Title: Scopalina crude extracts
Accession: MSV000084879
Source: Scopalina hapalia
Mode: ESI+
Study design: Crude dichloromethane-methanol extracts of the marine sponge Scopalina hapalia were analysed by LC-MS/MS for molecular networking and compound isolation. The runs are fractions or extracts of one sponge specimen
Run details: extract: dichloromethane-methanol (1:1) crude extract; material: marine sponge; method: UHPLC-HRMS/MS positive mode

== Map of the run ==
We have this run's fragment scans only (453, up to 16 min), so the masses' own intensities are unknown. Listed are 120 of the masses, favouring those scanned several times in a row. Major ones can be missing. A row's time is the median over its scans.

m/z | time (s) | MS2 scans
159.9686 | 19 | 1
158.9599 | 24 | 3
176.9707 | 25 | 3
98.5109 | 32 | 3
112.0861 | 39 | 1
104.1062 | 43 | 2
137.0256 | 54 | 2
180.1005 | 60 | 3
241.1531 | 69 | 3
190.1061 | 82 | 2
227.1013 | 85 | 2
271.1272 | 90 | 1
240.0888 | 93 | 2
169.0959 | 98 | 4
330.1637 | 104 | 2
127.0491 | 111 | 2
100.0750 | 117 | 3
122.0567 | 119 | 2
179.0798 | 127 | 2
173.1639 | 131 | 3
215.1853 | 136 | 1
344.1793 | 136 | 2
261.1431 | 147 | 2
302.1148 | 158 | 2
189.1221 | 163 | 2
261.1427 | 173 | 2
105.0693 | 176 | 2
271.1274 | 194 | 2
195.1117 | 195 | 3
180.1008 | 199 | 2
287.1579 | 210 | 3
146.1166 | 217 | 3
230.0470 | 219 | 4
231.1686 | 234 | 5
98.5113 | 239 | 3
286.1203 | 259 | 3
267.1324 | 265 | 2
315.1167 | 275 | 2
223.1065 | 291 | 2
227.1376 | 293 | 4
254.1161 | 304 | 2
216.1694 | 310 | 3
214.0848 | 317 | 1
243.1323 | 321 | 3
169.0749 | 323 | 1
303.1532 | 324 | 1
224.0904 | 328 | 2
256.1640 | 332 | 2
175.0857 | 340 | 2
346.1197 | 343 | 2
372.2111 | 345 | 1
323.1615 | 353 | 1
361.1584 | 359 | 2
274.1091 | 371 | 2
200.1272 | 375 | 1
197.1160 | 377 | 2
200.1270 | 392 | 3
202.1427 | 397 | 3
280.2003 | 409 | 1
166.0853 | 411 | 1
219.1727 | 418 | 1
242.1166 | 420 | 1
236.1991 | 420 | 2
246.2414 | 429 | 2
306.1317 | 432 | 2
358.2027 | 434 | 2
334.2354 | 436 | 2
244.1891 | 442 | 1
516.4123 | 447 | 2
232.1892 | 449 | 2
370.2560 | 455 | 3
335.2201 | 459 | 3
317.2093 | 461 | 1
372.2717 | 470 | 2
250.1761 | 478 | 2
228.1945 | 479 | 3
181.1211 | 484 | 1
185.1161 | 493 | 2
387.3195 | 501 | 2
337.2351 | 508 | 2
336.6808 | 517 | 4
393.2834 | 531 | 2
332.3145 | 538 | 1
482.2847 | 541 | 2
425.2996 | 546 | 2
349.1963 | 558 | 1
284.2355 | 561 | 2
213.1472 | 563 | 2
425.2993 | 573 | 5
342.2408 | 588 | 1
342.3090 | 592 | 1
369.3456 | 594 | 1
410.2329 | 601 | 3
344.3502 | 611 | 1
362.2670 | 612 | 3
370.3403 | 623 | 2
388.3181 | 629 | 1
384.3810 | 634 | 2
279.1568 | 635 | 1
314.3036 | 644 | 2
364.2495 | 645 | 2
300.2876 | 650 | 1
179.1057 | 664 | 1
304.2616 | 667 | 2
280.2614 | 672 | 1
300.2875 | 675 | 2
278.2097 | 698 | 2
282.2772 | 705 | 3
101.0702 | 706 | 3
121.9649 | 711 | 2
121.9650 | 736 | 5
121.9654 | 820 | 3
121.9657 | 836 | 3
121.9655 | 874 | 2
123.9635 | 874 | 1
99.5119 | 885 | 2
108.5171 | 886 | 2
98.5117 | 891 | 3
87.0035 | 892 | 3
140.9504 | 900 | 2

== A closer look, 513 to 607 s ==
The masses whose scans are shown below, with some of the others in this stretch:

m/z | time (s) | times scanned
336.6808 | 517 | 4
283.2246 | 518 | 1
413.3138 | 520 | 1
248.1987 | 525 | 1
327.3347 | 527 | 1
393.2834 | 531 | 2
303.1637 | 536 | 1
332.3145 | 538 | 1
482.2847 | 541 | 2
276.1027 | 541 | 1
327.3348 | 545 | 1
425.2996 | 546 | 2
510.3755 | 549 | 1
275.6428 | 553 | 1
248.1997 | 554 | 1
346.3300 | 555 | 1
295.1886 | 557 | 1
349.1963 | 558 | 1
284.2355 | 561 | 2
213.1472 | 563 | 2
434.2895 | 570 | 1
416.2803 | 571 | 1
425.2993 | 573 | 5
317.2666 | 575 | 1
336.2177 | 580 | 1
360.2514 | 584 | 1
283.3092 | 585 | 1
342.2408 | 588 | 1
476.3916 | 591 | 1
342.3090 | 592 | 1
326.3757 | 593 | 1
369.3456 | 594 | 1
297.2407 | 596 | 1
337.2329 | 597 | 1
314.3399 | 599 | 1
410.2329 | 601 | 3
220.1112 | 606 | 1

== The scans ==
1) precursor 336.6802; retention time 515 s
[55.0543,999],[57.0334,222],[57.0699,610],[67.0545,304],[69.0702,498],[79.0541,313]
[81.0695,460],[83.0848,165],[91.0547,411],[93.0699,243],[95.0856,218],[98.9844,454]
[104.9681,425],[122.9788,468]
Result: Fragments with one fitting formula: 95.0856 C7H11+, 93.0699 C7H9+, 91.0547 C7H7+, 83.0848 C6H11+, 81.0695 C6H9+, 79.0541 C6H7+, 69.0702 C5H9+, 67.0545 C5H7+, 57.0699 C4H9+, 57.0334 C3H5O+, 55.0543 C4H7+. Often a marker: 91.0547 (benzyl or tropylium); isomers are possible. Formula: undetermined. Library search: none.

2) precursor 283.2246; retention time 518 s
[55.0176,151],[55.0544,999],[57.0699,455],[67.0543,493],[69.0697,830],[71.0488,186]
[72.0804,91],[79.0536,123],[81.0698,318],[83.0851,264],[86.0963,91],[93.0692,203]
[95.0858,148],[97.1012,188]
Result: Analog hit: MG 18:1 | [M+H-H2O]+ | delta -56.0626 | -C4H8. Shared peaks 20, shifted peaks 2. Ion formula C17H31O3+. The link is tentative.
Peak formulas, by exact mass:
  55.0176 = C3H3O+
  55.0544 = C4H7+
  57.0699 = C4H9+
  67.0543 = C5H7+
  69.0697 = C5H9+
  71.0488 = C4H7O+
  79.0536 = C6H7+
  81.0698 = C6H9+
  83.0851 = C6H11+
  93.0692 = C7H9+
  95.0858 = C7H11+
  97.1012 = C7H13+

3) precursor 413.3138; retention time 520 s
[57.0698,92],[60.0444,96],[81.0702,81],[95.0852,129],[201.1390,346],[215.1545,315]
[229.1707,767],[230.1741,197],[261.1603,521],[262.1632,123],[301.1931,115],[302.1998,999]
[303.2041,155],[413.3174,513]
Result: Fragments with one fitting formula: 95.0852 C7H11+, 81.0702 C6H9+, 60.0444 C2H6NO+, 57.0698 C4H9+. Ranked ion formulas (unconfirmed): C26H41N2O2+, score 0.44. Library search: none.

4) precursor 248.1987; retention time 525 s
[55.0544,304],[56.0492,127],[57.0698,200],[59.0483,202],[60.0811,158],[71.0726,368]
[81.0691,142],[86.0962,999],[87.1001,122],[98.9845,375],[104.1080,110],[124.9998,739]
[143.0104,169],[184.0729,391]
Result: Fragments with one fitting formula: 104.1080 C5H14NO+, 86.0962 C5H12N+, 81.0691 C6H9+, 60.0811 C3H10N+, 59.0483 C3H7O+, 57.0698 C4H9+, 56.0492 C3H6N+, 55.0544 C4H7+. Formula: undetermined. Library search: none.

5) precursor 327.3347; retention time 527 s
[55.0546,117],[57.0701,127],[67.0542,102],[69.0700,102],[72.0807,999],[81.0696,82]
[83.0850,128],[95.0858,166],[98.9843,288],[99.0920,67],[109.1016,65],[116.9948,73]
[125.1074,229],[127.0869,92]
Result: Likely formula C20H42N2O ([M+H]+, ion C20H43N2O+). (p = 0.95). Likely class: Fatty Acyls.
Peak formulas, by exact mass:
  55.0546 = C4H7+
  57.0701 = C4H9+
  67.0542 = C5H7+
  69.0700 = C5H9+
  72.0807 = C4H10N+
  81.0696 = C6H9+
  83.0850 = C6H11+
  95.0858 = C7H11+
  99.0920 = C5H11N2+
  109.1016 = C8H13+
  125.1074 = C7H13N2+
Candidates for C20H42N2O [M+H]+, with the chance of each:
  0.15 palmitoylputrescine, CCCCCCCCCCCCCCCC(=O)NCCCCN
  0.85 other

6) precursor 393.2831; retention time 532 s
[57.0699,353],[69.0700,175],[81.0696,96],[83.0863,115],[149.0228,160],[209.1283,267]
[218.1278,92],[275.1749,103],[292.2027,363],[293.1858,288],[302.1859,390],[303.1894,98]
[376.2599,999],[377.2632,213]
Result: Ion formula probably C21H37N4O3+. (p = 0.80).
Peak formulas, by exact mass:
  57.0699 = C4H9+
  69.0700 = C5H9+
  81.0696 = C6H9+
  83.0863 = C6H11+
  149.0228 = C8H5O3+
  209.1283 = C11H17N2O2+
  218.1278 = C12H16N3O+
  275.1749 = C16H23N2O2+
  292.2027 = C16H26N3O2+
  293.1858 = C16H25N2O3+
  376.2599 = C21H34N3O3+ (NH3 lost)

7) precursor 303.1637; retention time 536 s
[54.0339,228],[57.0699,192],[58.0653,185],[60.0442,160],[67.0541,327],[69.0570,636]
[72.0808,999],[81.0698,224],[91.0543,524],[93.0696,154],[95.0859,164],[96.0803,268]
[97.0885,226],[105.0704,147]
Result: Fragments with one fitting formula: 105.0704 C8H9+, 96.0803 C6H10N+, 95.0859 C7H11+, 93.0696 C7H9+, 91.0543 C7H7+, 81.0698 C6H9+, 72.0808 C4H10N+, 67.0541 C5H7+, 60.0442 C2H6NO+, 58.0653 C3H8N+, 57.0699 C4H9+, 54.0339 C3H4N+. Often a marker: 91.0543 (benzyl or tropylium); isomers are possible. Ranked ion formulas (unconfirmed): C12H23N4O5+, score 0.23. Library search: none.

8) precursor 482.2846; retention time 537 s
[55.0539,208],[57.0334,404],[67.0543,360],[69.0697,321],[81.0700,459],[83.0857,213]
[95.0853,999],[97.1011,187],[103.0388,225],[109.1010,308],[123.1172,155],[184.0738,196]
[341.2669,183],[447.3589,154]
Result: The ion is C22H45NO8P+. (p = 0.98). Likely class: Glycerophospholipids.
Peak formulas, by exact mass:
  55.0539 = C4H7+
  57.0334 = C3H5O+
  67.0543 = C5H7+
  69.0697 = C5H9+
  81.0700 = C6H9+
  83.0857 = C6H11+
  95.0853 = C7H11+
  97.1011 = C7H13+
  103.0388 = C4H7O3+
  109.1010 = C8H13+
  123.1172 = C9H15+
  184.0738 = C5H15NO4P+
  341.2669 = C20H37O4+

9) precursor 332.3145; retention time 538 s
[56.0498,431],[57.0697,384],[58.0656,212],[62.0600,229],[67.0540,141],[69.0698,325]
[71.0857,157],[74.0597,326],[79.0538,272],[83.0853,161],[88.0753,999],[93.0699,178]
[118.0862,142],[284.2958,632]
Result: Ranked ion formulas (unconfirmed): C19H42NO3+, score 0.87. If C19H42NO3+: fragments: 284.2958 C18H38NO+, 118.0862 C5H12NO2+, 93.0699 C7H9+, 88.0753 C4H10NO+, 83.0853 C6H11+, 79.0538 C6H7+, 74.0597 C3H8NO+, 71.0857 C5H11+, 69.0698 C5H9+, 67.0540 C5H7+, 62.0600 C2H8NO+, 58.0656 C3H8N+, 57.0697 C4H9+, 56.0498 C3H6N+. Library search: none.

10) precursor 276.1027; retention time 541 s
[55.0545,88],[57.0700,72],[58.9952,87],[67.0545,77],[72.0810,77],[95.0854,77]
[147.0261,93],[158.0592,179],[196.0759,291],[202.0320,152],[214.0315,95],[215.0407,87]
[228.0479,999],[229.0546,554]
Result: Ranked ion formulas (unconfirmed): C15H18NO2S+, score 0.88; C9H19NNaO7+, score 0.12. The first would be C15H17NO2S as [M+H]+. If C15H18NO2S+: fragments: 228.0479 C13H10NOS+, 214.0315 C12H8NOS+, 202.0320 C11H8NOS+, 196.0759 C13H10NO+, 158.0592 C10H8NO+, 147.0261 C9H7S+, 95.0854 C7H11+, 72.0810 C4H10N+, 67.0545 C5H7+, 58.9952 C2H3S+, 57.0700 C4H9+, 55.0545 C4H7+. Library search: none.

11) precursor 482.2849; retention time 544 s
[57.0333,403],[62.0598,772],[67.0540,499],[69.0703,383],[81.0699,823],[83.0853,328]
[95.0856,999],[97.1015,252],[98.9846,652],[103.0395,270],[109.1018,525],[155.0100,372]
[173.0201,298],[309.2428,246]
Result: The ion is C22H45NO8P+. (p = 0.98). Likely class: Glycerophospholipids.
Peak formulas, by exact mass:
  57.0333 = C3H5O+
  62.0598 = C2H8NO+
  67.0540 = C5H7+
  69.0703 = C5H9+
  81.0699 = C6H9+
  83.0853 = C6H11+
  95.0856 = C7H11+
  97.1015 = C7H13+
  98.9846 = H4O4P+
  103.0395 = C4H7O3+
  109.1018 = C8H13+
  155.0100 = C3H8O5P+
  173.0201 = C3H10O6P+
  309.2428 = C19H33O3+

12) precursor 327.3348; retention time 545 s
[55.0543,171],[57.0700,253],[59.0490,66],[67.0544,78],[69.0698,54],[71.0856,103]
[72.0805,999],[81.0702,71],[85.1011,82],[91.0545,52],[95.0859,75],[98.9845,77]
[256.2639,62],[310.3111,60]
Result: Likely formula C20H42N2O ([M+H]+, ion C20H43N2O+). (p = 0.96). Likely class: Fatty Acyls.
Peak formulas, by exact mass:
  55.0543 = C4H7+
  57.0700 = C4H9+
  59.0490 = C3H7O+
  67.0544 = C5H7+
  69.0698 = C5H9+
  71.0856 = C5H11+
  72.0805 = C4H10N+
  81.0702 = C6H9+
  85.1011 = C6H13+
  91.0545 = C7H7+
  95.0859 = C7H11+
  256.2639 = C16H34NO+ (C4H9N lost)
  310.3111 = C20H40NO+ (NH3 lost)
Candidates for C20H42N2O [M+H]+, with the chance of each:
  0.15 palmitoylputrescine, CCCCCCCCCCCCCCCC(=O)NCCCCN
  0.85 other

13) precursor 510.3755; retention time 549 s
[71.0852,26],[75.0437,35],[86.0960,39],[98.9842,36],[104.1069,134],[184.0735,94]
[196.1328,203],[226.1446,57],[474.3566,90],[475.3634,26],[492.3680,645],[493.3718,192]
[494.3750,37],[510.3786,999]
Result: The ion is C29H52NO6+. (p = 0.99).
Peak formulas, by exact mass:
  71.0852 = C5H11+
  75.0437 = C3H7O2+
  86.0960 = C5H12N+
  104.1069 = C5H14NO+
  196.1328 = C11H18NO2+
  226.1446 = C12H20NO3+
  474.3566 = C29H48NO4+ (2 H2O lost)
  492.3680 = C29H50NO5+ (H2O lost)
  510.3786 = C29H52NO6+ (precursor)
Candidates for C29H51NO6 [M+H]+, with the chance of each:
  0.11 CCCCCCCCCCCCCCCCCC1(C)OC(=O)C(CN2C(=O)CCC2C(=O)OC)C1O
  0.07 CCCCCCCC(O)CCCCCCC(C(=O)O)C(O)CCC1(O)CC(CC2=CCN=C2)CC1O
  0.82 other

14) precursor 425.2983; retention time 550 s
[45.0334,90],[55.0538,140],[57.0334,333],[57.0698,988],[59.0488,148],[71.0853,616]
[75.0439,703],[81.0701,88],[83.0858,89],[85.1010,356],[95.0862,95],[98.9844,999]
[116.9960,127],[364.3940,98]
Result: Probably LPA O-18:0, C21H45O6P, as [M+H]+. (p = 0.75).
Peak formulas, by exact mass:
  45.0334 = C2H5O+
  55.0538 = C4H7+
  57.0334 = C3H5O+
  57.0698 = C4H9+
  59.0488 = C3H7O+
  71.0853 = C5H11+
  75.0439 = C3H7O2+
  81.0701 = C6H9+
  83.0858 = C6H11+
  85.1010 = C6H13+
  95.0862 = C7H11+
  98.9844 = H4O4P+

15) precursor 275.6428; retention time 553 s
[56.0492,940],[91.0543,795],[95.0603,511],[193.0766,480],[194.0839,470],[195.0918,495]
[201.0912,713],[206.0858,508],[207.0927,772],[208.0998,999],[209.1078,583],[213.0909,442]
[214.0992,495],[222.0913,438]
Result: Fragments with one fitting formula: 56.0492 C3H6N+. Formula: undetermined. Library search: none.

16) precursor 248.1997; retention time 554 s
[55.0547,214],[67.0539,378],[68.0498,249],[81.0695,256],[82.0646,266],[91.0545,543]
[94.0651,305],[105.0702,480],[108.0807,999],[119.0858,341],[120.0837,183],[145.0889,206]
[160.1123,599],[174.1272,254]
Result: Likely formula C16H25NO ([M+H]+, ion C16H26NO+). (p = 0.79).
Peak formulas, by exact mass:
  55.0547 = C4H7+
  67.0539 = C5H7+
  68.0498 = C4H6N+
  81.0695 = C6H9+
  82.0646 = C5H8N+
  91.0545 = C7H7+
  94.0651 = C6H8N+
  105.0702 = C8H9+
  108.0807 = C7H10N+
  119.0858 = C9H11+
  145.0889 = C10H11N+•
  160.1123 = C11H14N+ (C5H12O lost)
  174.1272 = C12H16N+ (C4H10O lost)
Candidates for C16H25NO [M+H]+, with the chance of each:
  0.39 12-epi-lycopodine, CC1CC2CC(=O)C3CCCN4CCCC2C34C1
  0.61 other

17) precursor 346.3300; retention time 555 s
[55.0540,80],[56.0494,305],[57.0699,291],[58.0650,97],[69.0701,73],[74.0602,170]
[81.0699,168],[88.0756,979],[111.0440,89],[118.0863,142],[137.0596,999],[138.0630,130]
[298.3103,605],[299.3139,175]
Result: Ion formula probably C20H44NO3+. (p = 0.84).
Peak formulas, by exact mass:
  55.0540 = C4H7+
  56.0494 = C3H6N+
  57.0699 = C4H9+
  58.0650 = C3H8N+
  69.0701 = C5H9+
  74.0602 = C3H8NO+
  81.0699 = C6H9+
  88.0756 = C4H10NO+
  118.0863 = C5H12NO2+
  298.3103 = C19H40NO+ (CH4O2 lost)
Candidates for C20H40O3 [M+NH4]+, with the chance of each:
  0.10 Glycol stearate, CCCCCCCCCCCCCCCCCC(=O)OCCO
  0.90 other

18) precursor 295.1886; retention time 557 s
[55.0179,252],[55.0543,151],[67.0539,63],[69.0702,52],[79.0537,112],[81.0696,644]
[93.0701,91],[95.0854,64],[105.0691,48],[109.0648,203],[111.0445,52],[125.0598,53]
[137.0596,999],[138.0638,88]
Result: Ion formula probably C17H27O4+. The call may need more than this one scan. (p = 0.54).
Peak formulas, by exact mass:
  55.0179 = C3H3O+
  55.0543 = C4H7+
  67.0539 = C5H7+
  69.0702 = C5H9+
  79.0537 = C6H7+
  81.0696 = C6H9+
  93.0701 = C7H9+
  95.0854 = C7H11+
  105.0691 = C8H9+
  109.0648 = C7H9O+
  111.0445 = C6H7O2+
  125.0598 = C7H9O2+
  137.0596 = C8H9O2+
Candidates for C17H26O4 [M+H]+, with the chance of each:
  0.10 Nordihydrocapsiate, COc1cc(COC(=O)CCCCCC(C)C)ccc1O
  0.90 other

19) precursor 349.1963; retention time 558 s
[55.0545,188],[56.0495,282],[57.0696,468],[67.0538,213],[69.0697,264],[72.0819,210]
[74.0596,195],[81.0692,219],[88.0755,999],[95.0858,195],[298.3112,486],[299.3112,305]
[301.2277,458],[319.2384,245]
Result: Ion formula probably C18H30NaO5+. Much of the strong signal is not assigned to this ion.

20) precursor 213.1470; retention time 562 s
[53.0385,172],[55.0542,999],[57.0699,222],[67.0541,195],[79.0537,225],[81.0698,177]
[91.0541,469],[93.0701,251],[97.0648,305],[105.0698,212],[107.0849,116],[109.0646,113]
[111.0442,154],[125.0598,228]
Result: Likely formula C12H20O3 ([M+H]+, ion C12H21O3+). (p = 0.98).
Peak formulas, by exact mass:
  53.0385 = C4H5+
  55.0542 = C4H7+
  57.0699 = C4H9+
  67.0541 = C5H7+
  79.0537 = C6H7+
  81.0698 = C6H9+
  91.0541 = C7H7+
  93.0701 = C7H9+
  97.0648 = C6H9O+
  105.0698 = C8H9+
  107.0849 = C8H11+
  109.0646 = C7H9O+
  111.0442 = C6H7O2+
  125.0598 = C7H9O2+ (C5H12O lost)

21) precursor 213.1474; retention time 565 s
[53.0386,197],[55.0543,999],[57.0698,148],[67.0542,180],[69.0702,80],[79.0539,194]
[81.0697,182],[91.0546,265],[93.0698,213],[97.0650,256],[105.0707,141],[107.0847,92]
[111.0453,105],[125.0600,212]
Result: Likely formula C12H20O3 ([M+H]+, ion C12H21O3+). (p = 0.98).
Peak formulas, by exact mass:
  53.0386 = C4H5+
  55.0543 = C4H7+
  57.0698 = C4H9+
  67.0542 = C5H7+
  69.0702 = C5H9+
  79.0539 = C6H7+
  81.0697 = C6H9+
  91.0546 = C7H7+
  93.0698 = C7H9+
  97.0650 = C6H9O+
  105.0707 = C8H9+
  107.0847 = C8H11+
  125.0600 = C7H9O2+ (C5H12O lost)

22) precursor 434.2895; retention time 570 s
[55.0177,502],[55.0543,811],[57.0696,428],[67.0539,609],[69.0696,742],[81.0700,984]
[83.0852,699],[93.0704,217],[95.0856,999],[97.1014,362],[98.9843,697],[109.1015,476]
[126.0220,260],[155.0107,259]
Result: Fragments with one fitting formula: 109.1015 C8H13+, 97.1014 C7H13+, 95.0856 C7H11+, 93.0704 C7H9+, 83.0852 C6H11+, 81.0700 C6H9+, 69.0696 C5H9+, 67.0539 C5H7+, 57.0696 C4H9+, 55.0543 C4H7+, 55.0177 C3H3O+. Formula: undetermined. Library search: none.

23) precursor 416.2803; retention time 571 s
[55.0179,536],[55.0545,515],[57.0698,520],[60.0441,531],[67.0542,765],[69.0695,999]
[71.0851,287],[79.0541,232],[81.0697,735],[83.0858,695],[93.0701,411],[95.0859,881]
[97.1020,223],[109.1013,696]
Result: Ranked ion formulas (unconfirmed): C22H42NO4S+, score 0.68. The first would be C22H41NO4S as [M+H]+. If C22H42NO4S+: fragments: 109.1013 C8H13+, 97.1020 C7H13+, 95.0859 C7H11+, 93.0701 C7H9+, 83.0858 C6H11+, 81.0697 C6H9+, 79.0541 C6H7+, 71.0851 C5H11+, 69.0695 C5H9+, 67.0542 C5H7+, 60.0441 C2H6NO+, 57.0698 C4H9+, 55.0545 C4H7+, 55.0179 C3H3O+. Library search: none.

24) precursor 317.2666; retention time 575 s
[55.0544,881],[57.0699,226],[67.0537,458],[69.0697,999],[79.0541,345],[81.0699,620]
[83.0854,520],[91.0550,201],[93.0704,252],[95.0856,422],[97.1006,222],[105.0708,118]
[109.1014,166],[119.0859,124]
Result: C18H36O4, [M+H]+: 9,10-Dihydroxystearic acid or an isomer (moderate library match). CCCCCCCCC(O)C(O)CCCCCCCC(=O)O Branching and double-bond position are not determined by this spectrum.
Peak formulas, by exact mass:
  55.0544 = C4H7+
  57.0699 = C4H9+
  67.0537 = C5H7+
  69.0697 = C5H9+
  81.0699 = C6H9+
  83.0854 = C6H11+
  95.0856 = C7H11+
  97.1006 = C7H13+
  109.1014 = C8H13+

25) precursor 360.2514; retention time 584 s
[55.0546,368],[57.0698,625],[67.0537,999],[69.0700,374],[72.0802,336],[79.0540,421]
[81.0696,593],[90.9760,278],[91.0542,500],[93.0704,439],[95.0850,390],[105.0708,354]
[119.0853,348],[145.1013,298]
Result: Likely formula C22H33NO3 ([M+H]+, ion C22H34NO3+). (p = 0.78).
Peak formulas, by exact mass:
  55.0546 = C4H7+
  57.0698 = C4H9+
  67.0537 = C5H7+
  69.0700 = C5H9+
  72.0802 = C4H10N+
  79.0540 = C6H7+
  81.0696 = C6H9+
  91.0542 = C7H7+
  93.0704 = C7H9+
  95.0850 = C7H11+
  105.0708 = C8H9+
  119.0853 = C9H11+
  145.1013 = C11H13+

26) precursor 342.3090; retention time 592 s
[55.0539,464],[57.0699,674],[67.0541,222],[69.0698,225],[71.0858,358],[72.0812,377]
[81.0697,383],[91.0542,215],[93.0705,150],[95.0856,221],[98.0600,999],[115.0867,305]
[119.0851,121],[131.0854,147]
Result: Fragments with one fitting formula: 131.0854 C10H11+, 119.0851 C9H11+, 115.0867 C5H11N2O+, 95.0856 C7H11+, 93.0705 C7H9+, 91.0542 C7H7+, 81.0697 C6H9+, 72.0812 C4H10N+, 71.0858 C5H11+, 69.0698 C5H9+, 67.0541 C5H7+, 57.0699 C4H9+, 55.0539 C4H7+. Often a marker: 91.0542 (benzyl or tropylium); isomers are possible. Ranked ion formulas (unconfirmed): C19H40N3O2+, score 0.42. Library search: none.

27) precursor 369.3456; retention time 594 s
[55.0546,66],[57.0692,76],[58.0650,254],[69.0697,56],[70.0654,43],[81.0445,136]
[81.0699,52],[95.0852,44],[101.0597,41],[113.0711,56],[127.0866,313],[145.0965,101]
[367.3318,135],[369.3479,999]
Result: Ranked ion formulas (unconfirmed): C22H45N2O2+, score 0.60. The first would be C22H44N2O2 as [M+H]+. If C22H45N2O2+: assigned ions: 145.0965 C6H13N2O2+, 127.0866 C6H11N2O+, 113.0711 C5H9N2O+, 101.0597 C5H9O2+, 95.0852 C7H11+, 81.0699 C6H9+, 81.0445 C4H5N2+, 70.0654 C4H8N+, 69.0697 C5H9+, 58.0650 C3H8N+, 57.0692 C4H9+, 55.0546 C4H7+. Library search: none.

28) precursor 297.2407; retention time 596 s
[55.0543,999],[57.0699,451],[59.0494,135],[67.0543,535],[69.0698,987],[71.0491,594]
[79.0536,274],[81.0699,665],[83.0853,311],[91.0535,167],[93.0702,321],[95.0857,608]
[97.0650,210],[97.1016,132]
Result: A weak lead: FA 18:2;O, C18H32O3, [M+H]+. (p = 0.65).
Peak formulas, by exact mass:
  55.0543 = C4H7+
  57.0699 = C4H9+
  59.0494 = C3H7O+
  67.0543 = C5H7+
  69.0698 = C5H9+
  71.0491 = C4H7O+
  79.0536 = C6H7+
  81.0699 = C6H9+
  83.0853 = C6H11+
  91.0535 = C7H7+
  93.0702 = C7H9+
  95.0857 = C7H11+
  97.0650 = C6H9O+
  97.1016 = C7H13+

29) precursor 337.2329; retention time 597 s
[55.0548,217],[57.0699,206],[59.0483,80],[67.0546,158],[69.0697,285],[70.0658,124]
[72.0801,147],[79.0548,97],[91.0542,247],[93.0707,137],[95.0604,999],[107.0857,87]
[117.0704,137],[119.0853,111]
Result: Fragments with one fitting formula: 119.0853 C9H11+, 117.0704 C9H9+, 107.0857 C8H11+, 95.0604 C5H7N2+, 93.0707 C7H9+, 91.0542 C7H7+, 79.0548 C6H7+, 72.0801 C4H10N+, 70.0658 C4H8N+, 69.0697 C5H9+, 67.0546 C5H7+, 59.0483 C3H7O+, 57.0699 C4H9+, 55.0548 C4H7+. Often a marker: 91.0542 (benzyl or tropylium); isomers are possible. Formula: undetermined. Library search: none.

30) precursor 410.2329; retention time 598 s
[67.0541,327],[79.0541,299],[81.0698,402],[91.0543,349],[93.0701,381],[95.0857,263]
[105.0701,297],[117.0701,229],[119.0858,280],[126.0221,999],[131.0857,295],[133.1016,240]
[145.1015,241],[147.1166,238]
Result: Level 3: C22H35NO4S | [M+H]+ | FA 20:5 amide of taurine or isomer. Belongs to N-acyl amide.
Peak formulas, by exact mass:
  79.0541 = C6H7+
  81.0698 = C6H9+
  91.0543 = C7H7+
  93.0701 = C7H9+
  95.0857 = C7H11+
  105.0701 = C8H9+
  117.0701 = C9H9+
  119.0858 = C9H11+
  126.0221 = C2H8NO3S+
  131.0857 = C10H11+
  133.1016 = C10H13+
  145.1015 = C11H13+
  147.1166 = C11H15+

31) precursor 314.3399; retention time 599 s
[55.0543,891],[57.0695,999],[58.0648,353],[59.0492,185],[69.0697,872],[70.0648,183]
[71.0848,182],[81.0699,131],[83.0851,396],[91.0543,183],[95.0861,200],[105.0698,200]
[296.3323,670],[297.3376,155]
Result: Likely formula C20H43NO ([M+H]+, ion C20H44NO+). (p = 0.75).
Peak formulas, by exact mass:
  55.0543 = C4H7+
  57.0695 = C4H9+
  58.0648 = C3H8N+
  59.0492 = C3H7O+
  69.0697 = C5H9+
  70.0648 = C4H8N+
  71.0848 = C5H11+
  81.0699 = C6H9+
  83.0851 = C6H11+
  95.0861 = C7H11+
  296.3323 = C20H42N+ (H2O lost)

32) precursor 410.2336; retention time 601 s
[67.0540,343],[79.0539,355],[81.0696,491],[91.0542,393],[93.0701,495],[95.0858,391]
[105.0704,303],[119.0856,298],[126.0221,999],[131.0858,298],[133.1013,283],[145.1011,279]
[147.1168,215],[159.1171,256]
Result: Tentative: FA 20:5 amide of taurine (C22H35NO4S, [M+H]+). The chain is known only by its carbons and double bonds. Belongs to N-acyl amide.
Peak formulas, by exact mass:
  79.0539 = C6H7+
  81.0696 = C6H9+
  91.0542 = C7H7+
  93.0701 = C7H9+
  95.0858 = C7H11+
  105.0704 = C8H9+
  119.0856 = C9H11+
  126.0221 = C2H8NO3S+
  131.0858 = C10H11+
  133.1013 = C10H13+
  145.1011 = C11H13+
  147.1168 = C11H15+
  159.1171 = C12H15+

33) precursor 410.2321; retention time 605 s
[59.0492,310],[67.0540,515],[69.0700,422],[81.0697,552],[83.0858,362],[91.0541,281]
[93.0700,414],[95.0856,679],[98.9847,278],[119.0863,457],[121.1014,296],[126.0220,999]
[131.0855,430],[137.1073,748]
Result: A weak lead: FA 20:5 amide of taurine, C22H35NO4S, [M+H]+. (p = 0.60).
Peak formulas, by exact mass:
  59.0492 = C3H7O+
  67.0540 = C5H7+
  69.0700 = C5H9+
  81.0697 = C6H9+
  83.0858 = C6H11+
  91.0541 = C7H7+
  93.0700 = C7H9+
  95.0856 = C7H11+
  119.0863 = C9H11+
  121.1014 = C9H13+
  126.0220 = C2H8NO3S+
  131.0855 = C10H11+

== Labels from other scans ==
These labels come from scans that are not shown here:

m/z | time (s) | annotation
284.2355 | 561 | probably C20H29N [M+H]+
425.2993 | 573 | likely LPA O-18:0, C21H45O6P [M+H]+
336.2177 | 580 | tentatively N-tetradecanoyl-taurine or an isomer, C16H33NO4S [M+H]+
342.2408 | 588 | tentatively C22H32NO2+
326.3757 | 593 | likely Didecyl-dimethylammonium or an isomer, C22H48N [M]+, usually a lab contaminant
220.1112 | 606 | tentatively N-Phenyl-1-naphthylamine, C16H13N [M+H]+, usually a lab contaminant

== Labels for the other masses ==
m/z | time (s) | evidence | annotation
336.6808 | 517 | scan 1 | unknown
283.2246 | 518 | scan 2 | C17H31O3+
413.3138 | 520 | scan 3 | unknown
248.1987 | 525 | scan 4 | unknown
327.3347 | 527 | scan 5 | probably C20H42N2O [M+H]+
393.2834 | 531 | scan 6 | tentatively C21H37N4O3+
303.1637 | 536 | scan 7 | unknown
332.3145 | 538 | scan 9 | unknown
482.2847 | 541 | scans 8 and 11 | C22H45NO8P+
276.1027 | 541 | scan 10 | unknown
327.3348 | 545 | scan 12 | probably C20H42N2O [M+H]+
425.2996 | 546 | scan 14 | likely LPA O-18:0, C21H45O6P [M+H]+
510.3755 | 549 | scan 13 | C29H52NO6+
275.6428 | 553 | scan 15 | unknown
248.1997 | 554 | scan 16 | probably C16H25NO [M+H]+
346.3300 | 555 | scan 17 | tentatively C20H44NO3+
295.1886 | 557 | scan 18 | tentatively C17H27O4+
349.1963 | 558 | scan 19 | tentatively C18H30NaO5+ (the spectrum may be mixed)
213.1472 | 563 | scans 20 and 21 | probably C12H20O3 [M+H]+
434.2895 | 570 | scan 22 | unknown
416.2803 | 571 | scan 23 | unknown
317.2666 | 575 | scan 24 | tentatively 9,10-Dihydroxystearic acid or an isomer, C18H36O4 [M+H]+
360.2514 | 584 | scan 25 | probably C22H33NO3 [M+H]+
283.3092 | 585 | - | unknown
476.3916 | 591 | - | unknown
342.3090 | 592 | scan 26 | unknown
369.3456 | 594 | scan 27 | unknown
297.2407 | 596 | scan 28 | tentatively FA 18:2;O, C18H32O3 [M+H]+
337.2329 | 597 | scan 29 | unknown
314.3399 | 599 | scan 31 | probably C20H43NO [M+H]+
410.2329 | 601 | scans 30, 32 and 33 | tentatively FA 20:5 amide of taurine or an isomer, C22H35NO4S [M+H]+